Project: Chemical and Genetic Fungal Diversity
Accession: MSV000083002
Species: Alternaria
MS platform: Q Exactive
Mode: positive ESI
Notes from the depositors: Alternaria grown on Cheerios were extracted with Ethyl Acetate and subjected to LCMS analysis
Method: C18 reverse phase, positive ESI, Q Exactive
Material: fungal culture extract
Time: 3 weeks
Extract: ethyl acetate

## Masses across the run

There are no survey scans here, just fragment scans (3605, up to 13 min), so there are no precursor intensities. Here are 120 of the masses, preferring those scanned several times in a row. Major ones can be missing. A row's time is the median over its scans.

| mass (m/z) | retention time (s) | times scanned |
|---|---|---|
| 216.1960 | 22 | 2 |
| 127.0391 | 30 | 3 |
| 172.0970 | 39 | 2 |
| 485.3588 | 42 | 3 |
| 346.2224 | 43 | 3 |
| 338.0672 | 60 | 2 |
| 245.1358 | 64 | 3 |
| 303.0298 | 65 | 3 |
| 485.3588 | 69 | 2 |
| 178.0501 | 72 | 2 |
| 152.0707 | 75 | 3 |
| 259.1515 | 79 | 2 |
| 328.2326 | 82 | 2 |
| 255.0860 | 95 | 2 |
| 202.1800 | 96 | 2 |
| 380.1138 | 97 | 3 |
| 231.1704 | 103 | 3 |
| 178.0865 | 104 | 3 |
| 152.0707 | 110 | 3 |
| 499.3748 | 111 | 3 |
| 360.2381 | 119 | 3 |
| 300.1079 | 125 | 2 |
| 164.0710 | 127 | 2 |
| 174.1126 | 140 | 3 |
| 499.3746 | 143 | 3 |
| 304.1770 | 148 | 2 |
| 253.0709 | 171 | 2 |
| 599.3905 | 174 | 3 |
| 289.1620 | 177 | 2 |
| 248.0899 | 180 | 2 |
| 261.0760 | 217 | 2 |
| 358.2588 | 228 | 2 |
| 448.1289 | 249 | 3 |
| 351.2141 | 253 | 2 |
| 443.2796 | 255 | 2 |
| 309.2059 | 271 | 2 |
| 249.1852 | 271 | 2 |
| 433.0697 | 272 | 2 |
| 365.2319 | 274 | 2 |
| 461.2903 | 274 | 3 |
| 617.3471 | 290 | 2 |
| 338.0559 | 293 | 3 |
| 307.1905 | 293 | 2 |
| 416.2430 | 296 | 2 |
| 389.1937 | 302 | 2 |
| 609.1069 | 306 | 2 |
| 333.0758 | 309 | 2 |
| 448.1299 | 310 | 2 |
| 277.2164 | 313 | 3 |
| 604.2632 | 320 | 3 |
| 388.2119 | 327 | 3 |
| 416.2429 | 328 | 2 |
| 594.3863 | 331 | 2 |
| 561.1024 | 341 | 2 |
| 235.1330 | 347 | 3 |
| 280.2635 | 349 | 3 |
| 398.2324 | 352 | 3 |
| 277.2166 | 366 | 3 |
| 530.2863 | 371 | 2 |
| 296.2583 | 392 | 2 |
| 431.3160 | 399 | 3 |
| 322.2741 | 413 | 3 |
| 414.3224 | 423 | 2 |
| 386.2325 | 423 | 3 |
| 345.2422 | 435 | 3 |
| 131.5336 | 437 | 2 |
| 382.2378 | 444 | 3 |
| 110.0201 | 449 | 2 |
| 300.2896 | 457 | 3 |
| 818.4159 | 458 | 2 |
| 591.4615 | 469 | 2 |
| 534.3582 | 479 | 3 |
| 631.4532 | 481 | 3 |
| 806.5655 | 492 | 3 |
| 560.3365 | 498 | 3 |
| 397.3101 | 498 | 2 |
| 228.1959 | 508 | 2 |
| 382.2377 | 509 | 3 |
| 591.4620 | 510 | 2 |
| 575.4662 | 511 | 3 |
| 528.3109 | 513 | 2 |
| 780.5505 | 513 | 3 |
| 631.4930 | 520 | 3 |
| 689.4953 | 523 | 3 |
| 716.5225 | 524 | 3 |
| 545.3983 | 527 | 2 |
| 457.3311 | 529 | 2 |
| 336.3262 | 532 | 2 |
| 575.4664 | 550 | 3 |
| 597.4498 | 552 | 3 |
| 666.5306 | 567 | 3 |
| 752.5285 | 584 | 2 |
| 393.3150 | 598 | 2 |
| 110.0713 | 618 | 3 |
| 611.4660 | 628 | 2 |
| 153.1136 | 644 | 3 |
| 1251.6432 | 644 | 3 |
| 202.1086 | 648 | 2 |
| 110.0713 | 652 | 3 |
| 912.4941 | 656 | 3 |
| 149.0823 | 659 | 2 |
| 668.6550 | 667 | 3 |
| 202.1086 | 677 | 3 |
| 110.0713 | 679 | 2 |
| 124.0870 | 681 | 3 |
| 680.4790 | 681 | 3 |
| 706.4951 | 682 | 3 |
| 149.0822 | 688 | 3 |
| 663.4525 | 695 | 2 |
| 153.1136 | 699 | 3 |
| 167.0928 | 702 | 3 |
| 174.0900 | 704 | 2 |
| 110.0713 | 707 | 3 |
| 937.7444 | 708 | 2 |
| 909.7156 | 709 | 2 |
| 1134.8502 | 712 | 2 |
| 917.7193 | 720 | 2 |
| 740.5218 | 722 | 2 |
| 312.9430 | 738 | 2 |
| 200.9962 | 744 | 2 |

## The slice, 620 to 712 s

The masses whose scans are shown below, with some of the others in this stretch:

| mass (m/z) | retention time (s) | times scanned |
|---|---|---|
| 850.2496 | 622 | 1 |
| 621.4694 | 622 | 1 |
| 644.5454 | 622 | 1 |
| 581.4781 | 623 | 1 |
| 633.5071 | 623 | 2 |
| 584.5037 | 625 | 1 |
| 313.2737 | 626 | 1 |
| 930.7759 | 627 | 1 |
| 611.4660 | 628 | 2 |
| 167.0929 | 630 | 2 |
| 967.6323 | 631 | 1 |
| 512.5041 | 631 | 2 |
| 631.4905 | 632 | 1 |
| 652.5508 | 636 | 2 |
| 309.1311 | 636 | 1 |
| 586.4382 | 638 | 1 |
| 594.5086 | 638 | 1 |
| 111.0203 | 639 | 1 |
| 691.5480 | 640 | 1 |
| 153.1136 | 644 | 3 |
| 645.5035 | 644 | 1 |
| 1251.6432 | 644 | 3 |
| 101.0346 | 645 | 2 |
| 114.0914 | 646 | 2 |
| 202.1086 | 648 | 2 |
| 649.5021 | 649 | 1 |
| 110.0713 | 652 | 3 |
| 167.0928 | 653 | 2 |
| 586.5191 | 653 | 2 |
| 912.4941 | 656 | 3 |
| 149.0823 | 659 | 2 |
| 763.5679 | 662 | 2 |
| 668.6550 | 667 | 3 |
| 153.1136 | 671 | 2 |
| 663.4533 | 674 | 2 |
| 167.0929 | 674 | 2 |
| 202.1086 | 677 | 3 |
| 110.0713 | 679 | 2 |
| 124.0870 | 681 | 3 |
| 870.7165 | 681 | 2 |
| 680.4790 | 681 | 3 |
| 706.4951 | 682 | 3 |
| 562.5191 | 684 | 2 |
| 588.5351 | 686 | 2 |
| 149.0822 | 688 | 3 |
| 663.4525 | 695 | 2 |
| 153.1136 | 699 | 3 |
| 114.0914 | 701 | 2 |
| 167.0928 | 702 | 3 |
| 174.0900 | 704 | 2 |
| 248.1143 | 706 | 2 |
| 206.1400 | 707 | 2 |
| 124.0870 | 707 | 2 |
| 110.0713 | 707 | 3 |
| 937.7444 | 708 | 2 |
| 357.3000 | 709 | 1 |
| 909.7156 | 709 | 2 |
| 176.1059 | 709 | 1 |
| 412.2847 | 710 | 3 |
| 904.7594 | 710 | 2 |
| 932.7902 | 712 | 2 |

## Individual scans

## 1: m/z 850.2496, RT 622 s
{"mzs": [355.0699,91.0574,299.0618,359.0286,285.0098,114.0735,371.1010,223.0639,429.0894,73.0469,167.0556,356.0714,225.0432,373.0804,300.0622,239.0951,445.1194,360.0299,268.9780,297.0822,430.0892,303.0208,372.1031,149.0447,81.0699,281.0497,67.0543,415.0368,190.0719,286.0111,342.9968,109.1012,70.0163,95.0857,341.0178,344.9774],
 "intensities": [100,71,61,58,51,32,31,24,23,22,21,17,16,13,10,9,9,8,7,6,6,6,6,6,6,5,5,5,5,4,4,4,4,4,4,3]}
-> Reads as siloxane background ion.

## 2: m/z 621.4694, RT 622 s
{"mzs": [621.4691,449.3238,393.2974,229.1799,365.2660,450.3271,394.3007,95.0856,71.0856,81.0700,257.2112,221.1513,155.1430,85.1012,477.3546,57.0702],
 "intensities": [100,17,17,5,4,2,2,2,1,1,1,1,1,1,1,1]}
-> Ranked ion formulas (unconfirmed): C35H66NaO7+ 0.25. By mass alone: 155.1430 C10H19O+, 95.0856 C7H11+, 85.1012 C6H13+, 81.0700 C6H9+, 71.0856 C5H11+, 57.0702 C4H9+.

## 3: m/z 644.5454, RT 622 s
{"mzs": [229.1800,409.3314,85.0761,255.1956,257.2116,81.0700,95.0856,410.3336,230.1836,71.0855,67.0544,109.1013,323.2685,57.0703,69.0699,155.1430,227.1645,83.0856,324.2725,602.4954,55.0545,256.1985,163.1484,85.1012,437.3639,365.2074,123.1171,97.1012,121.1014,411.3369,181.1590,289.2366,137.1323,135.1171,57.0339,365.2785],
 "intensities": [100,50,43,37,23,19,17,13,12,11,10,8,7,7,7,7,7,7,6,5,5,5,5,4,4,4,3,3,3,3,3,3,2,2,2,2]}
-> Best ion formula, uncertain: C37H74NO7+. Another ion of the same compound would help confirm this.
Peak assignments: 55.0545 C4H7+; 57.0703 C4H9+; 67.0544 C5H7+; 69.0699 C5H9+; 71.0855 C5H11+; 81.0700 C6H9+; 83.0856 C6H11+; 85.1012 C6H13+; 95.0856 C7H11+; 109.1013 C8H13+; 155.1430 C10H19O+; 163.1484 C12H19+; 227.1645 C13H23O3+; 229.1800 C13H25O3+; 255.1956 C15H27O3+; 257.2116 C15H29O3+

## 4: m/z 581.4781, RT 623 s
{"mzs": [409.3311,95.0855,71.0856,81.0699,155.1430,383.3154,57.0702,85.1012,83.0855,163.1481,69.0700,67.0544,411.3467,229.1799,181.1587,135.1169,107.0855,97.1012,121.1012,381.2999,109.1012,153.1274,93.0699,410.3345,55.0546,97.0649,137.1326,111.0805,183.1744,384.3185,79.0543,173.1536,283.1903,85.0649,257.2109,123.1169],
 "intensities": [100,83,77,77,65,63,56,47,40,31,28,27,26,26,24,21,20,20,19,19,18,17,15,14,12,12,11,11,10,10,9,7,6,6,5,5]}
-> Best ion formula, uncertain: C35H65O6+.
Peak assignments: 55.0546 C4H7+; 57.0702 C4H9+; 67.0544 C5H7+; 69.0700 C5H9+; 71.0856 C5H11+; 79.0543 C6H7+; 81.0699 C6H9+; 83.0855 C6H11+; 85.0649 C5H9O+; 85.1012 C6H13+; 93.0699 C7H9+; 95.0855 C7H11+; 97.0649 C6H9O+; 97.1012 C7H13+; 107.0855 C8H11+; 109.1012 C8H13+; 111.0805 C7H11O+; 123.1169 C9H15+; 135.1169 C10H15+; 137.1326 C10H17+; 153.1274 C10H17O+; 155.1430 C10H19O+; 163.1481 C12H19+; 173.1536 C10H21O2+; 181.1587 C12H21O+; 183.1744 C12H23O+; 229.1799 C13H25O3+; 257.2109 C15H29O3+; 283.1903 C16H27O4+; 381.2999 C23H41O4+; 383.3154 C23H43O4+; 409.3311 C25H45O4+; 411.3467 C25H47O4+

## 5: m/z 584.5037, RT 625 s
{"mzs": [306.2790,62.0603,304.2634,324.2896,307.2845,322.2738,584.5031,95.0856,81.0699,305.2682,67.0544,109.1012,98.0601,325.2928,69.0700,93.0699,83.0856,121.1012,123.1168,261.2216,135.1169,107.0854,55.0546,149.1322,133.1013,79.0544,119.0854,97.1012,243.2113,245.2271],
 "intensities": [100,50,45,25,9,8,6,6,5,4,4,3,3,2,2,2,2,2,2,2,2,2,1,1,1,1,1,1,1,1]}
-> C38H66NO3+; most likely C38H65NO3 as [M+H]+. No structure assigned.
Peak assignments: 62.0603 C2H8NO+; 81.0699 C6H9+; 95.0856 C7H11+; 304.2634 C20H34NO+; 306.2790 C20H36NO+; 322.2738 C20H36NO2+; 324.2896 C20H38NO2+; 584.5031 C38H66NO3+ (precursor)
Possible structures for C38H65NO3 [M+H]+ (probability): CCC=CCC=CCC=CCCCCCCCC(=O)OCCNC(=O)CCCCCCCC=CCC=CCCCCC (in silico): 10%; CCC=CCC=CCC=CCCCCCCCC(=O)N(CCO)C(=O)CCCCCCCC=CCC=CCCCCC (in silico): 5%; not listed: 85%

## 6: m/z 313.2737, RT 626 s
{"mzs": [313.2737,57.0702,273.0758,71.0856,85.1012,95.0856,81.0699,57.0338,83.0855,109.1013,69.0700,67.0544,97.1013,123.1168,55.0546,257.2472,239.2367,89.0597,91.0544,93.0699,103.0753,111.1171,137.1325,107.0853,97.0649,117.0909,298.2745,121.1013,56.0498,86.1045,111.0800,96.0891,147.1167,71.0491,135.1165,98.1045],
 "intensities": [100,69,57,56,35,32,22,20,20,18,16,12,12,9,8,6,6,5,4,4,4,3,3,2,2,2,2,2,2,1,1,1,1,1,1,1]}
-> Likely the lipid MG 16:0 (C19H38O4, [M+H-H2O]+).
Peak assignments: 55.0546 C4H7+; 57.0338 C3H5O+; 57.0702 C4H9+; 67.0544 C5H7+; 69.0700 C5H9+; 71.0856 C5H11+; 81.0699 C6H9+; 83.0855 C6H11+; 85.1012 C6H13+; 91.0544 C7H7+; 93.0699 C7H9+; 95.0856 C7H11+; 97.1013 C7H13+; 103.0753 C5H11O2+; 109.1013 C8H13+; 111.1171 C8H15+; 123.1168 C9H15+; 137.1325 C10H17+; 239.2367 C16H31O+; 257.2472 C16H33O2+; 313.2737 C19H37O3+ (precursor)

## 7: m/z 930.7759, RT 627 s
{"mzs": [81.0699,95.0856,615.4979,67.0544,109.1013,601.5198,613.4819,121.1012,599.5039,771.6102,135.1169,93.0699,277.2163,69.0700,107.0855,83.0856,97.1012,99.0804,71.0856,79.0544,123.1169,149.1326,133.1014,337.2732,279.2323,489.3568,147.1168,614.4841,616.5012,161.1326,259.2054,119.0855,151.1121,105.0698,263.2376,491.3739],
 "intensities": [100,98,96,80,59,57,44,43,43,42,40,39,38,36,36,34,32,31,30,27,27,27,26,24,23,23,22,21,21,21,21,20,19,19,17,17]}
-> C57H104NO8+; most likely C57H100O8 as [M+NH4]+. No structure assigned.
Peak assignments: 67.0544 C5H7+; 69.0700 C5H9+; 71.0856 C5H11+; 79.0544 C6H7+; 81.0699 C6H9+; 83.0856 C6H11+; 93.0699 C7H9+; 95.0856 C7H11+; 97.1012 C7H13+; 99.0804 C6H11O+; 105.0698 C8H9+; 107.0855 C8H11+; 109.1013 C8H13+; 119.0855 C9H11+; 123.1169 C9H15+; 133.1014 C10H13+; 135.1169 C10H15+; 147.1168 C11H15+; 149.1326 C11H17+; 151.1121 C10H15O+; 161.1326 C12H17+; 259.2054 C18H27O+; 263.2376 C18H31O+; 277.2163 C18H29O2+; 279.2323 C18H31O2+; 337.2732 C21H37O3+; 489.3568 C30H49O5+; 491.3739 C30H51O5+; 599.5039 C39H67O4+; 601.5198 C39H69O4+; 613.4819 C39H65O5+; 615.4979 C39H67O5+

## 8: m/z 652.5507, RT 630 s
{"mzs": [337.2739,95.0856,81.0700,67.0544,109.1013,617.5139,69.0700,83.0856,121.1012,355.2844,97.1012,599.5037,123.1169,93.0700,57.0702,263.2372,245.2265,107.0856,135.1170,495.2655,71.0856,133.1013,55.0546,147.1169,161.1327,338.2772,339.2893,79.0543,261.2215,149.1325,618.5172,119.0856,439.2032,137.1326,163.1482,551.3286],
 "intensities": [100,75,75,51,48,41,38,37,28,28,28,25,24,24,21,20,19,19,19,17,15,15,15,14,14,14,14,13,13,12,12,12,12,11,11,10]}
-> Best ion formula, uncertain: C39H74NO6+.
Peak assignments: 55.0546 C4H7+; 57.0702 C4H9+; 67.0544 C5H7+; 69.0700 C5H9+; 71.0856 C5H11+; 79.0543 C6H7+; 81.0700 C6H9+; 83.0856 C6H11+; 93.0700 C7H9+; 95.0856 C7H11+; 97.1012 C7H13+; 107.0856 C8H11+; 109.1013 C8H13+; 119.0856 C9H11+; 123.1169 C9H15+; 133.1013 C10H13+; 135.1170 C10H15+; 137.1326 C10H17+; 147.1169 C11H15+; 149.1325 C11H17+; 161.1327 C12H17+; 163.1482 C12H19+; 245.2265 C18H29+; 261.2215 C18H29O+; 263.2372 C18H31O+; 337.2739 C21H37O3+; 339.2893 C21H39O3+; 355.2844 C21H39O4+; 599.5037 C39H67O4+; 617.5139 C39H69O5+

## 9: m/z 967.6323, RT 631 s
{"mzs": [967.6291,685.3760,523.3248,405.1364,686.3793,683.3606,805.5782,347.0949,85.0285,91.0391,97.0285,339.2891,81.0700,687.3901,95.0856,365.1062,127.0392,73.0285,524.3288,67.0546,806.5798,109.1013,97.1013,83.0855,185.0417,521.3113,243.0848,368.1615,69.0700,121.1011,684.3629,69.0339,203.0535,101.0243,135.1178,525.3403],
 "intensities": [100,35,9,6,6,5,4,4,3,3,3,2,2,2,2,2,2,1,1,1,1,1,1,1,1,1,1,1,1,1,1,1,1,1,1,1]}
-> Precursor loses C6H10O5 to 805.5782. By mass alone: 97.0285 C5H5O2+, 91.0391 C3H7O3+, 85.0285 C4H5O2+, 81.0700 C6H9+.

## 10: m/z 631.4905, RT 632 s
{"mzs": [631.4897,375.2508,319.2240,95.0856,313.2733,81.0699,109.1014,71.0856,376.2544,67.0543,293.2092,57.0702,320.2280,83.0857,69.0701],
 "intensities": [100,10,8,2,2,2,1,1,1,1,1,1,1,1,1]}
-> Best ion formula, uncertain: C37H68NaO6+.
Peak assignments: 57.0702 C4H9+; 67.0543 C5H7+; 69.0701 C5H9+; 71.0856 C5H11+; 81.0699 C6H9+; 83.0857 C6H11+; 95.0856 C7H11+; 109.1014 C8H13+; 293.2092 C16H30NaO3+; 313.2733 C19H37O3+; 319.2240 C18H32NaO3+; 375.2508 C21H36NaO4+; 631.4897 C37H68NaO6+ (precursor)

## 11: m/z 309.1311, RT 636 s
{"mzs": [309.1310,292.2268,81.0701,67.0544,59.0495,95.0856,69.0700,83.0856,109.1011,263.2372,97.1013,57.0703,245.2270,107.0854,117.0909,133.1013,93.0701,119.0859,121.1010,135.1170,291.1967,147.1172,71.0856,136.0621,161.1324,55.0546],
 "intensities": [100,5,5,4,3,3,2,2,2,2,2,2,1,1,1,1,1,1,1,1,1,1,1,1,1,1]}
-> C14H22NaO6+; most likely C14H22O6 as [M+Na]+. No structure assigned.
Peak assignments: 55.0546 C4H7+; 57.0703 C4H9+; 59.0495 C3H7O+; 67.0544 C5H7+; 69.0700 C5H9+; 71.0856 C5H11+; 81.0701 C6H9+; 83.0856 C6H11+; 93.0701 C7H9+; 95.0856 C7H11+; 97.1013 C7H13+; 107.0854 C8H11+; 109.1011 C8H13+; 117.0909 C6H13O2+; 119.0859 C9H11+; 133.1013 C10H13+; 135.1170 C10H15+; 147.1172 C11H15+; 161.1324 C12H17+; 309.1310 C14H22NaO6+ (precursor)

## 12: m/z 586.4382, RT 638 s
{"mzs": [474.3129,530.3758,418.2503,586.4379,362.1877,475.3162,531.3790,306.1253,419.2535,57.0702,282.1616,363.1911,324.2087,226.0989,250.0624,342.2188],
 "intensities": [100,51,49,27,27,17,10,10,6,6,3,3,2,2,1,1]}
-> C36H61NO3P+; most likely C36H60NO3P as [M+H]+. No structure assigned. Class: Benzene and substituted derivatives.
Peak assignments: 57.0702 C4H9+; 306.1253 C16H21NO3P+; 362.1877 C20H29NO3P+; 418.2503 C24H37NO3P+; 474.3129 C28H45NO3P+; 530.3758 C32H53NO3P+; 586.4379 C36H61NO3P+ (precursor)
Possible structures for C36H60NO3P [M+H]+ (probability): CCCCN(CCCC)P(=O)(Oc1ccc(C(C)(C)C)cc1C(C)(C)C)Oc1ccc(C(C)(C)C)cc1C(C)(C)C (in silico): 11%; CC(C)(C)c1cc(C(C)(C)C)c(OP(N)(=O)Oc2c(C(C)(C)C)cc(C(C)(C)C)cc2C(C)(C)C)c(C(C)(C)C)c1 (in silico): 3%; not listed: 86%

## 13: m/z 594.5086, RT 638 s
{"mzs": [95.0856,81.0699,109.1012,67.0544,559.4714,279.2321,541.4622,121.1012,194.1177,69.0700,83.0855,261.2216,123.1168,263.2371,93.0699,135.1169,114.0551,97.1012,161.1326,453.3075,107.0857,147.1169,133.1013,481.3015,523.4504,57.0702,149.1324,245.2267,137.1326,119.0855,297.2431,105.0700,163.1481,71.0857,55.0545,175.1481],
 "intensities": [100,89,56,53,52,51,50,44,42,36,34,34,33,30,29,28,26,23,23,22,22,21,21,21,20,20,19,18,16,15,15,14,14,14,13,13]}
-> Best ion formula, uncertain: C36H68NO5+.
Peak assignments: 55.0545 C4H7+; 57.0702 C4H9+; 67.0544 C5H7+; 69.0700 C5H9+; 71.0857 C5H11+; 81.0699 C6H9+; 83.0855 C6H11+; 93.0699 C7H9+; 95.0856 C7H11+; 97.1012 C7H13+; 105.0700 C8H9+; 107.0857 C8H11+; 109.1012 C8H13+; 119.0855 C9H11+; 123.1168 C9H15+; 133.1013 C10H13+; 135.1169 C10H15+; 137.1326 C10H17+; 147.1169 C11H15+; 149.1324 C11H17+; 161.1326 C12H17+; 163.1481 C12H19+; 175.1481 C13H19+; 194.1177 C11H16NO2+; 245.2267 C18H29+; 261.2216 C18H29O+; 263.2371 C18H31O+; 279.2321 C18H31O2+; 297.2431 C18H33O3+; 523.4504 C36H59O2+; 541.4622 C36H61O3+; 559.4714 C36H63O4+

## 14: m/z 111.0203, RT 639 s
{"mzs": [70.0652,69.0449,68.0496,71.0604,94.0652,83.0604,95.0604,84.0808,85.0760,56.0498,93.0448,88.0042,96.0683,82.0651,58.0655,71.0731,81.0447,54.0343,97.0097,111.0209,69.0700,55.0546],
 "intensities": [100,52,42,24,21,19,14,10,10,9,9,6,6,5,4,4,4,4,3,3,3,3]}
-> Unassigned.

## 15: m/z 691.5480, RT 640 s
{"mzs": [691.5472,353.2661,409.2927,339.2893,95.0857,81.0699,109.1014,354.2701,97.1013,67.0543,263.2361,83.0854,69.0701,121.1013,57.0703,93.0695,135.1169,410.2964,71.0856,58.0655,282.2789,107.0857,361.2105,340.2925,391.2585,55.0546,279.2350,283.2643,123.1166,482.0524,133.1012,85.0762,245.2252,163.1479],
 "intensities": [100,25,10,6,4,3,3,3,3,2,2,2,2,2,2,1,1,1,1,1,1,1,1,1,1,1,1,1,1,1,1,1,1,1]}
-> C40H76NaO7+; most likely C40H76O7 as [M+Na]+. No structure assigned. Another ion of the same compound would help confirm this.
Peak assignments: 57.0703 C4H9+; 67.0543 C5H7+; 69.0701 C5H9+; 81.0699 C6H9+; 83.0854 C6H11+; 93.0695 C7H9+; 95.0857 C7H11+; 97.1013 C7H13+; 109.1014 C8H13+; 135.1169 C10H15+; 263.2361 C18H31O+; 339.2893 C21H39O3+; 353.2661 C19H38NaO4+; 409.2927 C22H42NaO5+; 691.5472 C40H76NaO7+ (precursor)

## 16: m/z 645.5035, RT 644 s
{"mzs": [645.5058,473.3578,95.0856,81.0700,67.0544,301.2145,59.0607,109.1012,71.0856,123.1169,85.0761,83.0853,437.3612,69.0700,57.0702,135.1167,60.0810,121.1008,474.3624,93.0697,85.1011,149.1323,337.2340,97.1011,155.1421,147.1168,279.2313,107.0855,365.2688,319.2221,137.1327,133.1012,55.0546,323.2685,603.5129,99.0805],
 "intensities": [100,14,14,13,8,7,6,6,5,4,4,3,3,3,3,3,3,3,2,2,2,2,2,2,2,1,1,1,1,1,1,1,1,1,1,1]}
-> By mass alone: 149.1323 C11H17+, 147.1168 C11H15+, 137.1327 C10H17+, 135.1167 C10H15+, 133.1012 C10H13+, 123.1169 C9H15+, 109.1012 C8H13+, 107.0855 C8H11+, 99.0805 C6H11O+, 97.1011 C7H13+, 95.0856 C7H11+, 93.0697 C7H9+, 85.1011 C6H13+, 85.0761 C4H9N2+, 83.0853 C6H11+, 81.0700 C6H9+, 71.0856 C5H11+, 69.0700 C5H9+, 67.0544 C5H7+, 60.0810 C3H10N+, 59.0607 C2H7N2+, 57.0702 C4H9+, 55.0546 C4H7+.

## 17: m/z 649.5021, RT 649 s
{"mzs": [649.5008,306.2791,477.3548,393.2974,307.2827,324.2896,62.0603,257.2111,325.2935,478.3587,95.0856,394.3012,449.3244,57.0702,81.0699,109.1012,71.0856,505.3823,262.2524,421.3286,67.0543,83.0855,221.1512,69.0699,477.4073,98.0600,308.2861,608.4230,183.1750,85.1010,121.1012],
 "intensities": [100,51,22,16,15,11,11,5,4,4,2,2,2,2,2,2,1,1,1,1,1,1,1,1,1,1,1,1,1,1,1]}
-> Best ion formula, uncertain: C37H70NaO7+. Another ion of the same compound would help confirm this.

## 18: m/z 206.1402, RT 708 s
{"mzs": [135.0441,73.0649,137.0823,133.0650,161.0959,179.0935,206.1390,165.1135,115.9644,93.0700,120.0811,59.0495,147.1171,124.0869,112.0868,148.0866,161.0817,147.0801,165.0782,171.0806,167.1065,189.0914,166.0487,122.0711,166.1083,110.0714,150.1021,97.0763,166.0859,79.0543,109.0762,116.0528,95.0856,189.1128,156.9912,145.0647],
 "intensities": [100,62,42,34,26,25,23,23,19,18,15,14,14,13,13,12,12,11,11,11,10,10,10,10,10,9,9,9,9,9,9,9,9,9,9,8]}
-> Best ion formula, uncertain: C10H16N5+. Another ion of the same compound would help confirm this.

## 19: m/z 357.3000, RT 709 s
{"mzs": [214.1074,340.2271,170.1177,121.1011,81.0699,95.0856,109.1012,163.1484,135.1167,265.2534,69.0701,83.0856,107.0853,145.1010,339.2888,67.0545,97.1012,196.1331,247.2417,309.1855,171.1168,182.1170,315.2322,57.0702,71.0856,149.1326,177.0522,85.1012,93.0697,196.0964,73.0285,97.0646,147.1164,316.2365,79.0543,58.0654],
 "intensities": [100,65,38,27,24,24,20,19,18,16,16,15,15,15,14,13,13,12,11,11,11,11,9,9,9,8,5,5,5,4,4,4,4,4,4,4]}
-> Composition C21H41O4+; not identified further.
Peak assignments: 57.0702 C4H9+; 67.0545 C5H7+; 69.0701 C5H9+; 71.0856 C5H11+; 73.0285 C3H5O2+; 81.0699 C6H9+; 83.0856 C6H11+; 85.1012 C6H13+; 93.0697 C7H9+; 95.0856 C7H11+; 97.1012 C7H13+; 107.0853 C8H11+; 109.1012 C8H13+; 135.1167 C10H15+; 145.1010 C11H13+; 149.1326 C11H17+; 163.1484 C12H19+; 171.1168 C13H15+; 247.2417 C18H31+; 265.2534 C18H33O+; 339.2888 C21H39O3+

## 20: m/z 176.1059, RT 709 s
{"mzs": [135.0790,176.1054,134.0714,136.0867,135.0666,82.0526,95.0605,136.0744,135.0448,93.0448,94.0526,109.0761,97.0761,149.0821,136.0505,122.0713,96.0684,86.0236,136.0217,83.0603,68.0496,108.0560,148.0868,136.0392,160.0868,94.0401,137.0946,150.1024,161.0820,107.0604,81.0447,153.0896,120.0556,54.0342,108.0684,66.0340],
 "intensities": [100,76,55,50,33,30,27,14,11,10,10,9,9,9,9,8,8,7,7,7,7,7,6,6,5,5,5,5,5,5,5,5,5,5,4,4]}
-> By mass alone: 160.0868 C9H10N3+, 149.0821 C7H9N4+, 148.0868 C8H10N3+, 136.0867 C7H10N3+, 135.0666 C6H7N4+, 134.0714 C7H8N3+, 122.0713 C6H8N3+, 109.0761 C6H9N2+, 108.0560 C5H6N3+, 68.0496 C4H6N+.

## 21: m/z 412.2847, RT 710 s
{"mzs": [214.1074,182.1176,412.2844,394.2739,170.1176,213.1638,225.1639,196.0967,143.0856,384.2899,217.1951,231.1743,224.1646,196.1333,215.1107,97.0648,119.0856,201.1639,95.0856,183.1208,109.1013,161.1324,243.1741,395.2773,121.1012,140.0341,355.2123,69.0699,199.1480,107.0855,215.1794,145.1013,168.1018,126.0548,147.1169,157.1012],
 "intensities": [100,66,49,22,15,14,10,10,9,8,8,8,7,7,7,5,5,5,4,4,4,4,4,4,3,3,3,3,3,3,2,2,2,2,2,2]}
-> Composition C26H38NO3+; not identified further. Class: Prenol lipids.
Peak assignments: 95.0856 C7H11+; 97.0648 C6H9O+; 109.1013 C8H13+; 119.0856 C9H11+; 143.0856 C11H11+; 170.1176 C9H16NO2+; 182.1176 C10H16NO2+; 196.0967 C10H14NO3+; 196.1333 C11H18NO2+; 201.1639 C15H21+; 213.1638 C16H21+; 217.1951 C16H25+; 224.1646 C13H22NO2+; 225.1639 C17H21+; 231.1743 C16H23O+; 384.2899 C25H38NO2+; 394.2739 C26H36NO2+; 412.2844 C26H38NO3+ (precursor)

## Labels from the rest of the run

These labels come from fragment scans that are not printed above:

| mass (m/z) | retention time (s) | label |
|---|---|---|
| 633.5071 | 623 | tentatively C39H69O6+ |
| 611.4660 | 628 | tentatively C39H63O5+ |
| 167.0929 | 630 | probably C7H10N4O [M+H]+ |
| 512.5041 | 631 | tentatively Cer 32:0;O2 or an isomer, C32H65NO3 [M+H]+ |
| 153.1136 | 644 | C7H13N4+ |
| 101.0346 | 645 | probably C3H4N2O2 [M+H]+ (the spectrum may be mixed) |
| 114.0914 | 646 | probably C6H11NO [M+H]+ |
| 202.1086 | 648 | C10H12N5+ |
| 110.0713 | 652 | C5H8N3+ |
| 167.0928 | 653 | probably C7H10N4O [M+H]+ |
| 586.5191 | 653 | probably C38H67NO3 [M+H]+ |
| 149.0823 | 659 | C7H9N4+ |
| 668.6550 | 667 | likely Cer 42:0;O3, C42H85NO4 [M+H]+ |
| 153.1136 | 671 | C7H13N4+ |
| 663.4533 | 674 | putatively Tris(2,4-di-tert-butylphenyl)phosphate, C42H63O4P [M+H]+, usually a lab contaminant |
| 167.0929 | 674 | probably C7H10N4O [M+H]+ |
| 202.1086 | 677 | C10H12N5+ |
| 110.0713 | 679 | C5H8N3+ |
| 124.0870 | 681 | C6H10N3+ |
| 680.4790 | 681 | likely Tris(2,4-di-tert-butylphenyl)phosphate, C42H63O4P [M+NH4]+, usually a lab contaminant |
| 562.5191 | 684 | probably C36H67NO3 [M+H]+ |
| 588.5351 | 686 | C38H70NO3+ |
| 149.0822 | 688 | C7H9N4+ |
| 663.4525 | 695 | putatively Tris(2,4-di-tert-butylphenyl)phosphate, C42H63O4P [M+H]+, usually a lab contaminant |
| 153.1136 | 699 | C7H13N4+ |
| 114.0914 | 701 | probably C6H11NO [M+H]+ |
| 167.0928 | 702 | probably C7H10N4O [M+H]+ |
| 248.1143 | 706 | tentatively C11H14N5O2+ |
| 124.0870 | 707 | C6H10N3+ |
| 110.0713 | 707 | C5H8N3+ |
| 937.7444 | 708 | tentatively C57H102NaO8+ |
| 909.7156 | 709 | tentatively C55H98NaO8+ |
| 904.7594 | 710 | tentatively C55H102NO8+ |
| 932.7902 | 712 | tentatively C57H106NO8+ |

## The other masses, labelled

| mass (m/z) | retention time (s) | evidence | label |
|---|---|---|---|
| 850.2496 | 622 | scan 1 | probably a siloxane background ion |
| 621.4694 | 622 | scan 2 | unknown |
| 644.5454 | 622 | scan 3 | tentatively C37H74NO7+ |
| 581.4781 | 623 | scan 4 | tentatively C35H65O6+ |
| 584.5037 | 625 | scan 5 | probably C38H65NO3 [M+H]+ |
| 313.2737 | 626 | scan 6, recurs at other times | likely MG 16:0, C19H38O4 [M+H-H2O]+ (perhaps background, or a peak's tail) |
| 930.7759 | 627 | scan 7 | probably C57H100O8 [M+NH4]+ |
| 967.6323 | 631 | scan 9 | unknown |
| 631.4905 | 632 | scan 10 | tentatively C37H68NaO6+ |
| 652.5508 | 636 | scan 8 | tentatively C39H74NO6+ |
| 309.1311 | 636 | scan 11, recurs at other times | probably C14H22O6 [M+Na]+ (perhaps background, or a peak's tail) |
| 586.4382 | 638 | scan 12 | probably C36H60NO3P [M+H]+ |
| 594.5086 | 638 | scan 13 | tentatively C36H68NO5+ |
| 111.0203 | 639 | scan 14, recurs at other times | unknown (perhaps background, or a peak's tail) |
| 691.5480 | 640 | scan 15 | probably C40H76O7 [M+Na]+ |
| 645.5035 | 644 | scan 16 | unknown |
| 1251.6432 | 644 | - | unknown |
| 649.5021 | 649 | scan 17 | tentatively C37H70NaO7+ |
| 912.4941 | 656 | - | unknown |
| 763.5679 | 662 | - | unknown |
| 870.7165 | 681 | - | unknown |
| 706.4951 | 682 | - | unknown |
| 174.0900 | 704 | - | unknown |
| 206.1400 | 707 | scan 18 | tentatively C10H16N5+ |
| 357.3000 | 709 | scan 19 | C21H41O4+ |
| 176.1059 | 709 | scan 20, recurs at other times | unknown (perhaps background, or a peak's tail) |
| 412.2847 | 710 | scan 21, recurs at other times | C26H38NO3+ (perhaps background, or a peak's tail) |